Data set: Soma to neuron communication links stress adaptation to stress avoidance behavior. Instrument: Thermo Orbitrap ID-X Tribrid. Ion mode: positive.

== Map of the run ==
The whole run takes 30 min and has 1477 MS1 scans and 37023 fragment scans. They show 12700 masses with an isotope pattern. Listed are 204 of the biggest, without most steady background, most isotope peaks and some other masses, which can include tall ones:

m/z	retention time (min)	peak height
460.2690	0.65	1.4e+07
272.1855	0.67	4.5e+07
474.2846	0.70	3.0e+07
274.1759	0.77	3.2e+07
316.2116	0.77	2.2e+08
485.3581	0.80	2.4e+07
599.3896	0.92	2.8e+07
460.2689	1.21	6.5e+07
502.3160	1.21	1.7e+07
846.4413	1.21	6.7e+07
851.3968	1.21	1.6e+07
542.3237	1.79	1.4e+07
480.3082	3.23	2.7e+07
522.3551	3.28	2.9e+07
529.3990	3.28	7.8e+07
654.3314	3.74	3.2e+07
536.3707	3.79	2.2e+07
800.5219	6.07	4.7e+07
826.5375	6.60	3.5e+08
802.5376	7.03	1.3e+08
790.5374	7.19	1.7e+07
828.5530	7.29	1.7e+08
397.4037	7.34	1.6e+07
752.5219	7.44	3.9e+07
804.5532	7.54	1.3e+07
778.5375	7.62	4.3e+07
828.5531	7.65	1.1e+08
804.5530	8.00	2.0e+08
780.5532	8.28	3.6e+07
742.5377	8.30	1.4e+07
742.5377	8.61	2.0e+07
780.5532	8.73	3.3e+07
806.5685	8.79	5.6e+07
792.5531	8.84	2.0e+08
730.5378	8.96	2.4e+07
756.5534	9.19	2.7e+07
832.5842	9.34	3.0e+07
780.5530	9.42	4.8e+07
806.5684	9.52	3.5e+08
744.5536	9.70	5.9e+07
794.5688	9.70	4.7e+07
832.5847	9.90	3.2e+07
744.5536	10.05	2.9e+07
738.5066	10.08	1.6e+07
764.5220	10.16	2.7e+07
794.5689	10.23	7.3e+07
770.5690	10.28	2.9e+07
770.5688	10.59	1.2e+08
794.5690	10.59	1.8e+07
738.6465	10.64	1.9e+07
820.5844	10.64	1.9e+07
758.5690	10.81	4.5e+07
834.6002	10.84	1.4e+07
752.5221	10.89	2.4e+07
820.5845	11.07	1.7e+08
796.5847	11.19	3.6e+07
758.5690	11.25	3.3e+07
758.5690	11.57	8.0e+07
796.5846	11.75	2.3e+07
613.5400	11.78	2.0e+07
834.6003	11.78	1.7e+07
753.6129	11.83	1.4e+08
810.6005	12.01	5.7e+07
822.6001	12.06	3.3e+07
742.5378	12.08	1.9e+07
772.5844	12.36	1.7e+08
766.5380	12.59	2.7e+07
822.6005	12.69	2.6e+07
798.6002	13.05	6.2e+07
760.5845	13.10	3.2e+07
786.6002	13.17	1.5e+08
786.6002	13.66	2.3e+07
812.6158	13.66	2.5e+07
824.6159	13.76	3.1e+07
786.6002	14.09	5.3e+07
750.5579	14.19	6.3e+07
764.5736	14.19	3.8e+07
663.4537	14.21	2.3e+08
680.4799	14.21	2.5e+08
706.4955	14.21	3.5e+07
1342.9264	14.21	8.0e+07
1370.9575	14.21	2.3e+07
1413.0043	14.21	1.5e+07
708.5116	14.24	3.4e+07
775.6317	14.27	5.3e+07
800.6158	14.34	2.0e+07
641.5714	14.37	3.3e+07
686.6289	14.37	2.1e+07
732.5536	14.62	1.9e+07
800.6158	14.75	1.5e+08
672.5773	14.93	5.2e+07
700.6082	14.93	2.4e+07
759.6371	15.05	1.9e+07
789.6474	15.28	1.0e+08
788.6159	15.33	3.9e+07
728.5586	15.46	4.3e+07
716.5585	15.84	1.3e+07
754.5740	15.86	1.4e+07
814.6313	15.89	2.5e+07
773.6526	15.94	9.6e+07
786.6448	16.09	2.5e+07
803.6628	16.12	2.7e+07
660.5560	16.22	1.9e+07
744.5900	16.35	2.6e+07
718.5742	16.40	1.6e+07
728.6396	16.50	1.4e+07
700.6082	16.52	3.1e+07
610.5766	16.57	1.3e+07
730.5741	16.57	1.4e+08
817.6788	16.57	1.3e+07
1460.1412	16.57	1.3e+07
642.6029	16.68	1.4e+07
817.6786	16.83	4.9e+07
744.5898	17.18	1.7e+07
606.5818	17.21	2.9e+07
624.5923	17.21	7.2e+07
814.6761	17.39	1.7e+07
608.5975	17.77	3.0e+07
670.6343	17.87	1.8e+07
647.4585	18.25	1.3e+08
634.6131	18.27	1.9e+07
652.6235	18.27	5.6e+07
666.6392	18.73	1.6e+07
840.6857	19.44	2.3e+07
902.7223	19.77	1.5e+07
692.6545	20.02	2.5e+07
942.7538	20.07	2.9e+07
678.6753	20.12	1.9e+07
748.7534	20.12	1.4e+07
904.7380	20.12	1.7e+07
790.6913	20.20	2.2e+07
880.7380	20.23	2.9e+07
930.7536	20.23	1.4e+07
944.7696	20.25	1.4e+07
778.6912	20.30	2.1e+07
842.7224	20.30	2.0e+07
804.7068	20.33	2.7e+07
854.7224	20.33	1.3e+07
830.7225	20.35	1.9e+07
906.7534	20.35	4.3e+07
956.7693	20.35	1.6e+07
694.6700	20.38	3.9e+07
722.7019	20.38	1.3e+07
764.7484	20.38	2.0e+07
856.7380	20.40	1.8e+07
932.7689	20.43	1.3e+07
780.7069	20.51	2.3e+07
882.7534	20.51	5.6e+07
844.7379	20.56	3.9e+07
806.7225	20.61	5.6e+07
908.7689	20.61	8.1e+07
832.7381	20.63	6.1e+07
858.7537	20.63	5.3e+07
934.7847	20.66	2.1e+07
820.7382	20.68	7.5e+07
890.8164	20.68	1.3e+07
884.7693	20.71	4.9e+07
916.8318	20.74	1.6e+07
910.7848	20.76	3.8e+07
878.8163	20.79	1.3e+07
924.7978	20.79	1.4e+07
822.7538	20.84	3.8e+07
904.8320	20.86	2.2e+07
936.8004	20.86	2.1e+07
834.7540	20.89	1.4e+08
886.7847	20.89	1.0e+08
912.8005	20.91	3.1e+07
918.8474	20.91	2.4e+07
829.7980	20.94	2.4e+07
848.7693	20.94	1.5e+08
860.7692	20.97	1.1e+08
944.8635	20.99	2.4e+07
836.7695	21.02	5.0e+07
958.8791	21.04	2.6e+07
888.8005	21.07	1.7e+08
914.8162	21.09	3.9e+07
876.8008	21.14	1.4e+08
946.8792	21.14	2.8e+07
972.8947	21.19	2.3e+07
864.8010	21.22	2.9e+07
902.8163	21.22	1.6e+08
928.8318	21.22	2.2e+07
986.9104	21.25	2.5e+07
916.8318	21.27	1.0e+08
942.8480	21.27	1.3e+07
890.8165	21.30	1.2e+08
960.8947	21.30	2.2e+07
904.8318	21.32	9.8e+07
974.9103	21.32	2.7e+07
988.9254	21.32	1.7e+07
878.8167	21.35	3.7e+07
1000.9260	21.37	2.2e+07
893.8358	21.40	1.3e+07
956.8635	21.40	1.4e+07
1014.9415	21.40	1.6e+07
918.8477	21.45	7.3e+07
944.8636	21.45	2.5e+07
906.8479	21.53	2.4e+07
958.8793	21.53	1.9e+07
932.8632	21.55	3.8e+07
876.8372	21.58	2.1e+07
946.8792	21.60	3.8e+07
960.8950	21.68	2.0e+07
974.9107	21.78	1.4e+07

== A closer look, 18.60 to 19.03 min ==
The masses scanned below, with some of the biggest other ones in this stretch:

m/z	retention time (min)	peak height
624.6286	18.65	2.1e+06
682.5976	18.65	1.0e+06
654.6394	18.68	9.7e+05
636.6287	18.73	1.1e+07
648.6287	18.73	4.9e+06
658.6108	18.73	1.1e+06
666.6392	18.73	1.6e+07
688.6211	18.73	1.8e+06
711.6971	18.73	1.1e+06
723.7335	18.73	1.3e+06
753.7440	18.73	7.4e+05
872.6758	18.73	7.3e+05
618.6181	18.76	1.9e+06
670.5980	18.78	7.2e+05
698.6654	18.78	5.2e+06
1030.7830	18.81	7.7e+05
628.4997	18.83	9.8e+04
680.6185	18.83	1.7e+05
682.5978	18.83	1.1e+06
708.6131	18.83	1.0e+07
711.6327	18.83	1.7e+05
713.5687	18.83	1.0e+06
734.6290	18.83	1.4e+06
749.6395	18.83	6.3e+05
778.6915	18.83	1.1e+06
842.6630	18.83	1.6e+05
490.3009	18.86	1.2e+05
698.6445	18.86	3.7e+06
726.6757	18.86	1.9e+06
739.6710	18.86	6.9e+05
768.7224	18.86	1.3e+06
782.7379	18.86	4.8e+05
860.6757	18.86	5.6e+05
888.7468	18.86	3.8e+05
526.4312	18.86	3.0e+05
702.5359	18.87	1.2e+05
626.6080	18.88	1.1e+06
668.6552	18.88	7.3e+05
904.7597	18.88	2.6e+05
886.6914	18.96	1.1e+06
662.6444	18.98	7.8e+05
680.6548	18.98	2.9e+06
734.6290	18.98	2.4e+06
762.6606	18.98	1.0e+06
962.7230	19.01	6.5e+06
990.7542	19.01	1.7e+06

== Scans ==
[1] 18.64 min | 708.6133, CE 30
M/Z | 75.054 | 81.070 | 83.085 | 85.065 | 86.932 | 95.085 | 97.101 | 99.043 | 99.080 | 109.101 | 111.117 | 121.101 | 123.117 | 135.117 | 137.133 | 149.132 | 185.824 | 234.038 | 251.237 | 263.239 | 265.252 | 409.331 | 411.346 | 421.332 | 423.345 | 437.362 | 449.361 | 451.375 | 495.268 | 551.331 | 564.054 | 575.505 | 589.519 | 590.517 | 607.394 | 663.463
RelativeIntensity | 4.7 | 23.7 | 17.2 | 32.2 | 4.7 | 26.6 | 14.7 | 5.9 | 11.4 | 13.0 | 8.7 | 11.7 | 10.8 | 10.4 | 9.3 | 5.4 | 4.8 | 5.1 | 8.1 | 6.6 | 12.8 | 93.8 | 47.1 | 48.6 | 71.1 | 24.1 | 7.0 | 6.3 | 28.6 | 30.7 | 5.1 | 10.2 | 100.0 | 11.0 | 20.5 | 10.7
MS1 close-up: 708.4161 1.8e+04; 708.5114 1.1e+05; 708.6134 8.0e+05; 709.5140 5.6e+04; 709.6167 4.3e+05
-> triacylglycerol; TG 40:2; C43H78O6; [M+NH4]+.
Assigned peaks: 81.070 = C6H9+ | 83.085 = C6H11+ | 85.065 = C5H9O+ | 95.085 = C7H11+ | 97.101 = C7H13+ | 99.080 = C6H11O+ | 109.101 = C8H13+ | 111.117 = C8H15+ | 121.101 = C9H13+ | 123.117 = C9H15+ | 135.117 = C10H15+ | 149.132 = C11H17+ | 251.237 = C17H31O+ | 265.252 = C18H33O+ | 409.331 = C25H45O4+ | 411.346 = C25H47O4+ | 423.345 = C26H47O4+ | 437.362 = C27H49O4+ | 449.361 = C28H49O4+ | 575.505 = C40H65NO+• | 589.519 = C38H69O4+ (C5H13NO2 lost)

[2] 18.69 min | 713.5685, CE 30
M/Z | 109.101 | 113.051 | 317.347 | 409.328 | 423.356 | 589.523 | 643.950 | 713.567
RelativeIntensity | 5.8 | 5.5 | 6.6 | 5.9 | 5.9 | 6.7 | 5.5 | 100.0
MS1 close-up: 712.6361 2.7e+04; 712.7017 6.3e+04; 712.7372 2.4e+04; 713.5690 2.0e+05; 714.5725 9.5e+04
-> Appears at about the same time as scan 1, and together they fit one molecule, C43H78O6, as [M+NH4]+ there and [M+Na]+ here. That would make the ion C43H78NaO6+.

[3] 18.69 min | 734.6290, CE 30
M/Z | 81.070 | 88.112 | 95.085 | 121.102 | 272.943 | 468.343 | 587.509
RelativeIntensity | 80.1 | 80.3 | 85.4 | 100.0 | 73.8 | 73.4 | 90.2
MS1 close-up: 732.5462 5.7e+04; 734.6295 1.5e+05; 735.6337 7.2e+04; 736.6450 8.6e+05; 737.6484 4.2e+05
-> Best ion formula, uncertain: C45H84NO6+. (p = 0.79).
Assigned peaks: 81.070 = C6H9+ | 95.085 = C7H11+ | 121.102 = C9H13+ | 468.343 = C27H48O6+•

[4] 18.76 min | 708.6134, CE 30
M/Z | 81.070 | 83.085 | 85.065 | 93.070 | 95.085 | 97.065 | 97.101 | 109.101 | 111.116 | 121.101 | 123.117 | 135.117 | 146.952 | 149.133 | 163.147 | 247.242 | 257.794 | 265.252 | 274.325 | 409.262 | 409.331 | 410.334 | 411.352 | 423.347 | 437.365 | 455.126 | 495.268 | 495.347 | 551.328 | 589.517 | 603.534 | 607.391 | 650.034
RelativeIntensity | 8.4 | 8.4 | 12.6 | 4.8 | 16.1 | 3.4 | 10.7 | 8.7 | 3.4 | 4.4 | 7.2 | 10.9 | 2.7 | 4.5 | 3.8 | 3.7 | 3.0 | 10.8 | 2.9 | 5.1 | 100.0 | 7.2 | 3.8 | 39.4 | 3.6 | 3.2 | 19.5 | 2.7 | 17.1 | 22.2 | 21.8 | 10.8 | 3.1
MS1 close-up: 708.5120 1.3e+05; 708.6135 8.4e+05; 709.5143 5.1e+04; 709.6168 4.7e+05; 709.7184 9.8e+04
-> Best ion formula, uncertain: C43H82NO6+.
Assigned peaks: 81.070 = C6H9+ | 83.085 = C6H11+ | 85.065 = C5H9O+ | 93.070 = C7H9+ | 95.085 = C7H11+ | 97.101 = C7H13+ | 109.101 = C8H13+ | 121.101 = C9H13+ | 123.117 = C9H15+ | 135.117 = C10H15+ | 149.133 = C11H17+ | 265.252 = C18H33O+ | 409.331 = C25H45O4+ | 423.347 = C26H47O4+ | 589.517 = C38H69O4+ (C5H13NO2 lost) | 603.534 = C39H71O4+ (C4H11NO2 lost)

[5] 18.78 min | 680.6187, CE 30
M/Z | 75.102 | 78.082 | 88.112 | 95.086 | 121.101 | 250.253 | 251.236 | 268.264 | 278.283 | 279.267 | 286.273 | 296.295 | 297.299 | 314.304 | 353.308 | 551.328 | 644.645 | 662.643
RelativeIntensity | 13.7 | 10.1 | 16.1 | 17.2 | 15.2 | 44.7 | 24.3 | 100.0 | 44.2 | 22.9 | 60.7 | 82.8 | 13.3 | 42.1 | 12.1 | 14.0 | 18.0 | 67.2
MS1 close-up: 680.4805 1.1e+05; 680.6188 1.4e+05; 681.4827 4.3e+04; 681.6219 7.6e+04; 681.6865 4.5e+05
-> Ion formula C42H82NO5+; adduct and structure open. (p = 0.99).
Assigned peaks: 95.086 = C7H11+ | 121.101 = C9H13+ | 250.253 = C17H32N+ | 251.236 = C17H31O+ | 278.283 = C19H36N+ | 279.267 = C19H35O+ | 286.273 = C17H36NO2+ | 296.295 = C19H38NO+ | 314.304 = C19H40NO2+ | 353.308 = C25H39N+•

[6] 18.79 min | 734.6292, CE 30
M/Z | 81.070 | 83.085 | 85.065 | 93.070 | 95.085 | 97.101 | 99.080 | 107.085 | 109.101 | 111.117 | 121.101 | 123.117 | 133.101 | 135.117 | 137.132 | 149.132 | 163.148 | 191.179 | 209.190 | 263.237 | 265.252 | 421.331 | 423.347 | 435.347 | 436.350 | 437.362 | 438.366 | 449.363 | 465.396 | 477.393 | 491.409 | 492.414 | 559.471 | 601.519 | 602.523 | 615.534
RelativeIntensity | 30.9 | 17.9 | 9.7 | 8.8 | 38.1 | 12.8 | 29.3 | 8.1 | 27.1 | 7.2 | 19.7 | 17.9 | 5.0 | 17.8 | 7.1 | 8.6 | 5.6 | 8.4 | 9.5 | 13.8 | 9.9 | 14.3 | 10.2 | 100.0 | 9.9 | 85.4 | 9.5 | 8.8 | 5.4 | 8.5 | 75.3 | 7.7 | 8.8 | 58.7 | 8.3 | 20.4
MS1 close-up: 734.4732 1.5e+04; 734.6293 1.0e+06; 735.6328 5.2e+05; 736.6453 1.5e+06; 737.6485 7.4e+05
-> Lipid: TG 42:3 (C45H80O6, [M+NH4]+).
Assigned peaks: 81.070 = C6H9+ | 83.085 = C6H11+ | 85.065 = C5H9O+ | 93.070 = C7H9+ | 95.085 = C7H11+ | 97.101 = C7H13+ | 99.080 = C6H11O+ | 107.085 = C8H11+ | 109.101 = C8H13+ | 111.117 = C8H15+ | 121.101 = C9H13+ | 123.117 = C9H15+ | 133.101 = C10H13+ | 135.117 = C10H15+ | 137.132 = C10H17+ | 149.132 = C11H17+ | 163.148 = C12H19+ | 191.179 = C14H23+ | 209.190 = C14H25O+ | 263.237 = C18H31O+ | 265.252 = C18H33O+ | 421.331 = C26H45O4+ | 423.347 = C26H47O4+ | 435.347 = C27H47O4+ | 437.362 = C27H49O4+ | 477.393 = C30H53O4+ | 491.409 = C31H55O4+ | 559.471 = C36H63O4+ (C9H21NO2 lost) | 601.519 = C39H69O4+ (C6H15NO2 lost) | 615.534 = C40H71O4+ (C5H13NO2 lost)

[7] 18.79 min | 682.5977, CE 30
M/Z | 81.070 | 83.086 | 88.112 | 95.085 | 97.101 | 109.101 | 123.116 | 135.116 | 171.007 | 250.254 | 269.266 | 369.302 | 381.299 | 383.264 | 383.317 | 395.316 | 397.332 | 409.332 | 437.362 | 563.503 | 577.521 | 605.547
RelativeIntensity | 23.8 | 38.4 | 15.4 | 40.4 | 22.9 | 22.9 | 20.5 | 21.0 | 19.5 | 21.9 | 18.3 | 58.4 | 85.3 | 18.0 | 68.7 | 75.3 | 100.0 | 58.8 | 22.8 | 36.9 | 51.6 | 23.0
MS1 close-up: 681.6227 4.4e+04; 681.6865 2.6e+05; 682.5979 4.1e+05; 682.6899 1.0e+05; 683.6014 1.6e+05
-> Ion formula C41H80NO6+; adduct and structure open. (p = 0.97). Likely class: Glycerolipids.
Assigned peaks: 81.070 = C6H9+ | 83.086 = C6H11+ | 95.085 = C7H11+ | 97.101 = C7H13+ | 109.101 = C8H13+ | 123.116 = C9H15+ | 135.116 = C10H15+ | 369.302 = C25H39NO+• | 381.299 = C23H41O4+ | 395.316 = C24H43O4+ | 397.332 = C24H45O4+ | 409.332 = C25H45O4+ | 437.362 = C27H49O4+ | 563.503 = C36H67O4+ (C5H13NO2 lost) | 577.521 = C40H67NO+•

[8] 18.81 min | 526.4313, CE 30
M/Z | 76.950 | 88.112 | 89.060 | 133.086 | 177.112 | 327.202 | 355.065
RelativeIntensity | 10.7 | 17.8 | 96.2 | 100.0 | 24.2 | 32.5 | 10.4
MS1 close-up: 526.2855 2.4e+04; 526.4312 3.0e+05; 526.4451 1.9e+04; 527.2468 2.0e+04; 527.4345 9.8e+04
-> Likely formula C27H56O8 ([M+NH4]+, ion C27H60NO8+). (p = 0.97).
Structure candidates for C27H56O8 [M+NH4]+, most likely first: 19% CCCCCCCCCCCCCOCCOCCOCCOCCOCCOCCOCCO | 10% CCCCCCCCCCCC(C)OCCOCCOCCOCCOCCOCCOCCO (in silico) | 71% other

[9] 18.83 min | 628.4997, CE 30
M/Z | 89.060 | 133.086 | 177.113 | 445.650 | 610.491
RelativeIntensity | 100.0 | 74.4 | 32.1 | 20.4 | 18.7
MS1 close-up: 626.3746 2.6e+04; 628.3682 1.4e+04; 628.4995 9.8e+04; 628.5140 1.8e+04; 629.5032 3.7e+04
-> Likely formula C32H66O10 ([M+NH4]+, ion C32H70NO10+). (p = 0.72).
Assigned peaks: 89.060 = C4H9O2+ | 133.086 = C6H13O3+ | 177.113 = C8H17O4+
Structure candidates for C32H66O10 [M+NH4]+, most likely first: 26% CCCCCCCCCCCCCCOCCOCCOCCOCCOCCOCCOCCOCCOCCO | 74% other

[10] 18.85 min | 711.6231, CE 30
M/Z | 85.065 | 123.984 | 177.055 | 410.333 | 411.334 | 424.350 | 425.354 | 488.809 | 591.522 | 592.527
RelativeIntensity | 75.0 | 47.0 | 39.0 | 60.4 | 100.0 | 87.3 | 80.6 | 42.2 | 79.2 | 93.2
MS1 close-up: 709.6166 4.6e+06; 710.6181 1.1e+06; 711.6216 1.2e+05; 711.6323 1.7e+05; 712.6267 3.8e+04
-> Best ion formula, uncertain: C42H83N2O6+. This ion alone may not settle the call. The spectrum may be mixed.

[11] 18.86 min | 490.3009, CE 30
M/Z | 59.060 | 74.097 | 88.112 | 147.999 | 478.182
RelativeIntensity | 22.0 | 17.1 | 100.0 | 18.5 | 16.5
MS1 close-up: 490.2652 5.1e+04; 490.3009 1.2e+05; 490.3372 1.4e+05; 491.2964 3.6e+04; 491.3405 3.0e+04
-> By mass alone: 88.112 C5H14N+, 59.060 C2H7N2+. The spectrum may be mixed.

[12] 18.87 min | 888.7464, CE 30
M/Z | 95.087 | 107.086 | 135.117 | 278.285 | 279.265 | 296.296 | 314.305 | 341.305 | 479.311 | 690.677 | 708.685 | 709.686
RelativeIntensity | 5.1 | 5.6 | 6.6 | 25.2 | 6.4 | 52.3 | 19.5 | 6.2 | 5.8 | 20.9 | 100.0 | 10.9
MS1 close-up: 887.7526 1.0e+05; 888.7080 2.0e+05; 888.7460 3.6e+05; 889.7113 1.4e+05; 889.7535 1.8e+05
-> Likely formula C51H101NO10 ([M+H]+, ion C51H102NO10+). (p = 0.94).
Assigned peaks: 107.086 = C8H11+ | 135.117 = C10H15+ | 314.305 = C19H40NO2+ | 341.305 = C21H41O3+ | 708.685 = C45H90NO4+ (C6H12O6 lost)

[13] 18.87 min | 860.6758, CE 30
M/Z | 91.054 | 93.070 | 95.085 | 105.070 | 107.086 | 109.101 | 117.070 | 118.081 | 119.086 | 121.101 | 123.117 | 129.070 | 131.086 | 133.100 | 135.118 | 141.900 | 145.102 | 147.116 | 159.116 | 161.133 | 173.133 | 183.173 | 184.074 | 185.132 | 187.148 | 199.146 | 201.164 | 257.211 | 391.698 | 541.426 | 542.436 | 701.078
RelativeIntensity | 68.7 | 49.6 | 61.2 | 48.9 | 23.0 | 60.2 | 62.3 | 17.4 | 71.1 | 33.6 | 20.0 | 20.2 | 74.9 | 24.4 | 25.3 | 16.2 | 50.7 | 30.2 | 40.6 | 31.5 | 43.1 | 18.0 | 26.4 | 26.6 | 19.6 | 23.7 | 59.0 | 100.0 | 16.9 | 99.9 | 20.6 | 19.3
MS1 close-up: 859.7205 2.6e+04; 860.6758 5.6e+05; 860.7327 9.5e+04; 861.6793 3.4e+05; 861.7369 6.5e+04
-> Ion formula C55H90NO6+; adduct and structure open. (p = 1.00).
Assigned peaks: 91.054 = C7H7+ | 93.070 = C7H9+ | 95.085 = C7H11+ | 105.070 = C8H9+ | 107.086 = C8H11+ | 109.101 = C8H13+ | 117.070 = C9H9+ | 119.086 = C9H11+ | 121.101 = C9H13+ | 123.117 = C9H15+ | 129.070 = C10H9+ | 131.086 = C10H11+ | 133.100 = C10H13+ | 145.102 = C11H13+ | 147.116 = C11H15+ | 159.116 = C12H15+ | 161.133 = C12H17+ | 173.133 = C13H17+ | 183.173 = C12H23O+ | 185.132 = C14H17+ | 187.148 = C14H19+ | 201.164 = C15H21+ | 257.211 = C15H29O3+ | 541.426 = C38H55NO+• | 542.436 = C38H56NO+

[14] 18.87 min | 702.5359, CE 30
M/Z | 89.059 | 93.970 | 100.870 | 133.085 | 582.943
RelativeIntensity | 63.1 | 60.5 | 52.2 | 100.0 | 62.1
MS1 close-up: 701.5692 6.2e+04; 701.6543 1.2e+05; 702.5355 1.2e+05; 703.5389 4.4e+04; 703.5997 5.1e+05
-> Best ion formula, uncertain: C35H76NO12+. A better scan would help confirm this. Much of the strong signal is not assigned to this ion.

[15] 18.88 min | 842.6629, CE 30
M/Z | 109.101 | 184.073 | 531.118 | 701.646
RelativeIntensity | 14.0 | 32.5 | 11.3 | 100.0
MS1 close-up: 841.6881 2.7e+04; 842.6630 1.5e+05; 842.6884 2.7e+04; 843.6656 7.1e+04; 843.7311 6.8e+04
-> Ion formula C48H93NO8P+; adduct and structure open.

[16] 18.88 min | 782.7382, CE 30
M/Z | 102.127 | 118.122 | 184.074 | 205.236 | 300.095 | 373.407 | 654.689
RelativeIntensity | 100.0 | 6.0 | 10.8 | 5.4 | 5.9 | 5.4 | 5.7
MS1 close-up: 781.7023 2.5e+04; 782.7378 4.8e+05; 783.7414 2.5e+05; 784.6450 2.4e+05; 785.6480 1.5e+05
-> By mass alone: 118.122 C6H16NO+, 102.127 C6H16N+.

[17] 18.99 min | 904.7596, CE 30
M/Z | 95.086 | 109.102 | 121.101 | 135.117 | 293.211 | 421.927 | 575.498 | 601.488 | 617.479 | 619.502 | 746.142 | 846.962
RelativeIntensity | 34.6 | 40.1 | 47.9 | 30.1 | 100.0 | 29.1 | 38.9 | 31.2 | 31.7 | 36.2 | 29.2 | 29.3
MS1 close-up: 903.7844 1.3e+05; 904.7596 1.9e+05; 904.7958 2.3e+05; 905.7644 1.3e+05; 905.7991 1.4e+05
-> Best ion formula, uncertain: C55H102NO8+. The call may need more than this one scan. (p = 0.79) The spectrum may be mixed.
Assigned peaks: 95.086 = C7H11+ | 109.102 = C8H13+ | 121.101 = C9H13+ | 135.117 = C10H15+ | 293.211 = C18H29O3+

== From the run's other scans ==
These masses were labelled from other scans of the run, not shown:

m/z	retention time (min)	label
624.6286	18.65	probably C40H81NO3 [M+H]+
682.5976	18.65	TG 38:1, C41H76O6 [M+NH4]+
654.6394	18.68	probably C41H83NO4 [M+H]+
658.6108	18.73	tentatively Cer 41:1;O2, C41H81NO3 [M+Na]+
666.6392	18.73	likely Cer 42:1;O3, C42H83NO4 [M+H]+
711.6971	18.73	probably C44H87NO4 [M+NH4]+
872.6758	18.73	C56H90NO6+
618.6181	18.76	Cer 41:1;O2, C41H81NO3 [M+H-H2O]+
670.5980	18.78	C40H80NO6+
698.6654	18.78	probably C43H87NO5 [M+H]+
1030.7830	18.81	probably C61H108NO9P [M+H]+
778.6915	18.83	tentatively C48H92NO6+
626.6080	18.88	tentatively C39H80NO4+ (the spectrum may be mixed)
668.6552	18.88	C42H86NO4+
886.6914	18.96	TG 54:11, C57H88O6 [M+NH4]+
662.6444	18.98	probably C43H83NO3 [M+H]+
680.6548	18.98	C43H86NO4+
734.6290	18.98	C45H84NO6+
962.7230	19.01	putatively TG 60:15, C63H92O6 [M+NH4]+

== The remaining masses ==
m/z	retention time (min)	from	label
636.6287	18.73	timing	probably [M+H]+ of the molecule that gives 618.6181 (Cer 41:1;O2)
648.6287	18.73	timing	probably [M+H-H2O]+ of the molecule that gives 666.6392 (likely Cer 42:1;O3)
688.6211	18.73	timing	probably [M+Na]+ of the molecule that gives 666.6392 (likely Cer 42:1;O3)
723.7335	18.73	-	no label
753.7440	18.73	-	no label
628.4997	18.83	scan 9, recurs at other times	probably C32H66O10 [M+NH4]+ (perhaps background, or a peak's tail)
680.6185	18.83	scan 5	C42H82NO5+
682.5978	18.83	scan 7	C41H80NO6+
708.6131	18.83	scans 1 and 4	TG 40:2, C43H78O6 [M+NH4]+
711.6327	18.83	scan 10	tentatively C42H83N2O6+ (the spectrum may be mixed)
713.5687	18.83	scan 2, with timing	probably [M+Na]+ of the molecule that gives 708.6131 (TG 40:2)
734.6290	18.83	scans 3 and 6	TG 42:3, C45H80O6 [M+NH4]+
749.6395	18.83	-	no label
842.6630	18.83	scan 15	probably C48H93NO8P+
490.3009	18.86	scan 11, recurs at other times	no label (perhaps background, or a peak's tail)
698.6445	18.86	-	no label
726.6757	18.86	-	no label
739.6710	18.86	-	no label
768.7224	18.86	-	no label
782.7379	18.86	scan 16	no label
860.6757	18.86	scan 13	C55H90NO6+
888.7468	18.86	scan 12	probably C51H101NO10 [M+H]+
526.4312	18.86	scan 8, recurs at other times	probably C27H56O8 [M+NH4]+ (perhaps background, or a peak's tail)
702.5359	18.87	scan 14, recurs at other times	tentatively C35H76NO12+ (the spectrum may be mixed) (perhaps background, or a peak's tail)
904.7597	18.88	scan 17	tentatively C55H102NO8+ (the spectrum may be mixed)
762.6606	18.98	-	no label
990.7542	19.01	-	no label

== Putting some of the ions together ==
- At 18.73 min, 3 masses probably come from one molecule, likely Cer 42:1;O3 (C42H83NO4): 666.6392 [M+H]+, 688.6211 [M+Na]+ and 648.6287 [M+H-H2O]+.
- At 18.76 min, 2 masses probably come from one molecule, Cer 41:1;O2 (C41H81NO3): 618.6181 [M+H-H2O]+ and 636.6287 [M+H]+.
- At 18.83 min, 2 masses probably come from one molecule, TG 40:2 (C43H78O6): 708.6131 [M+NH4]+ and 713.5687 [M+Na]+.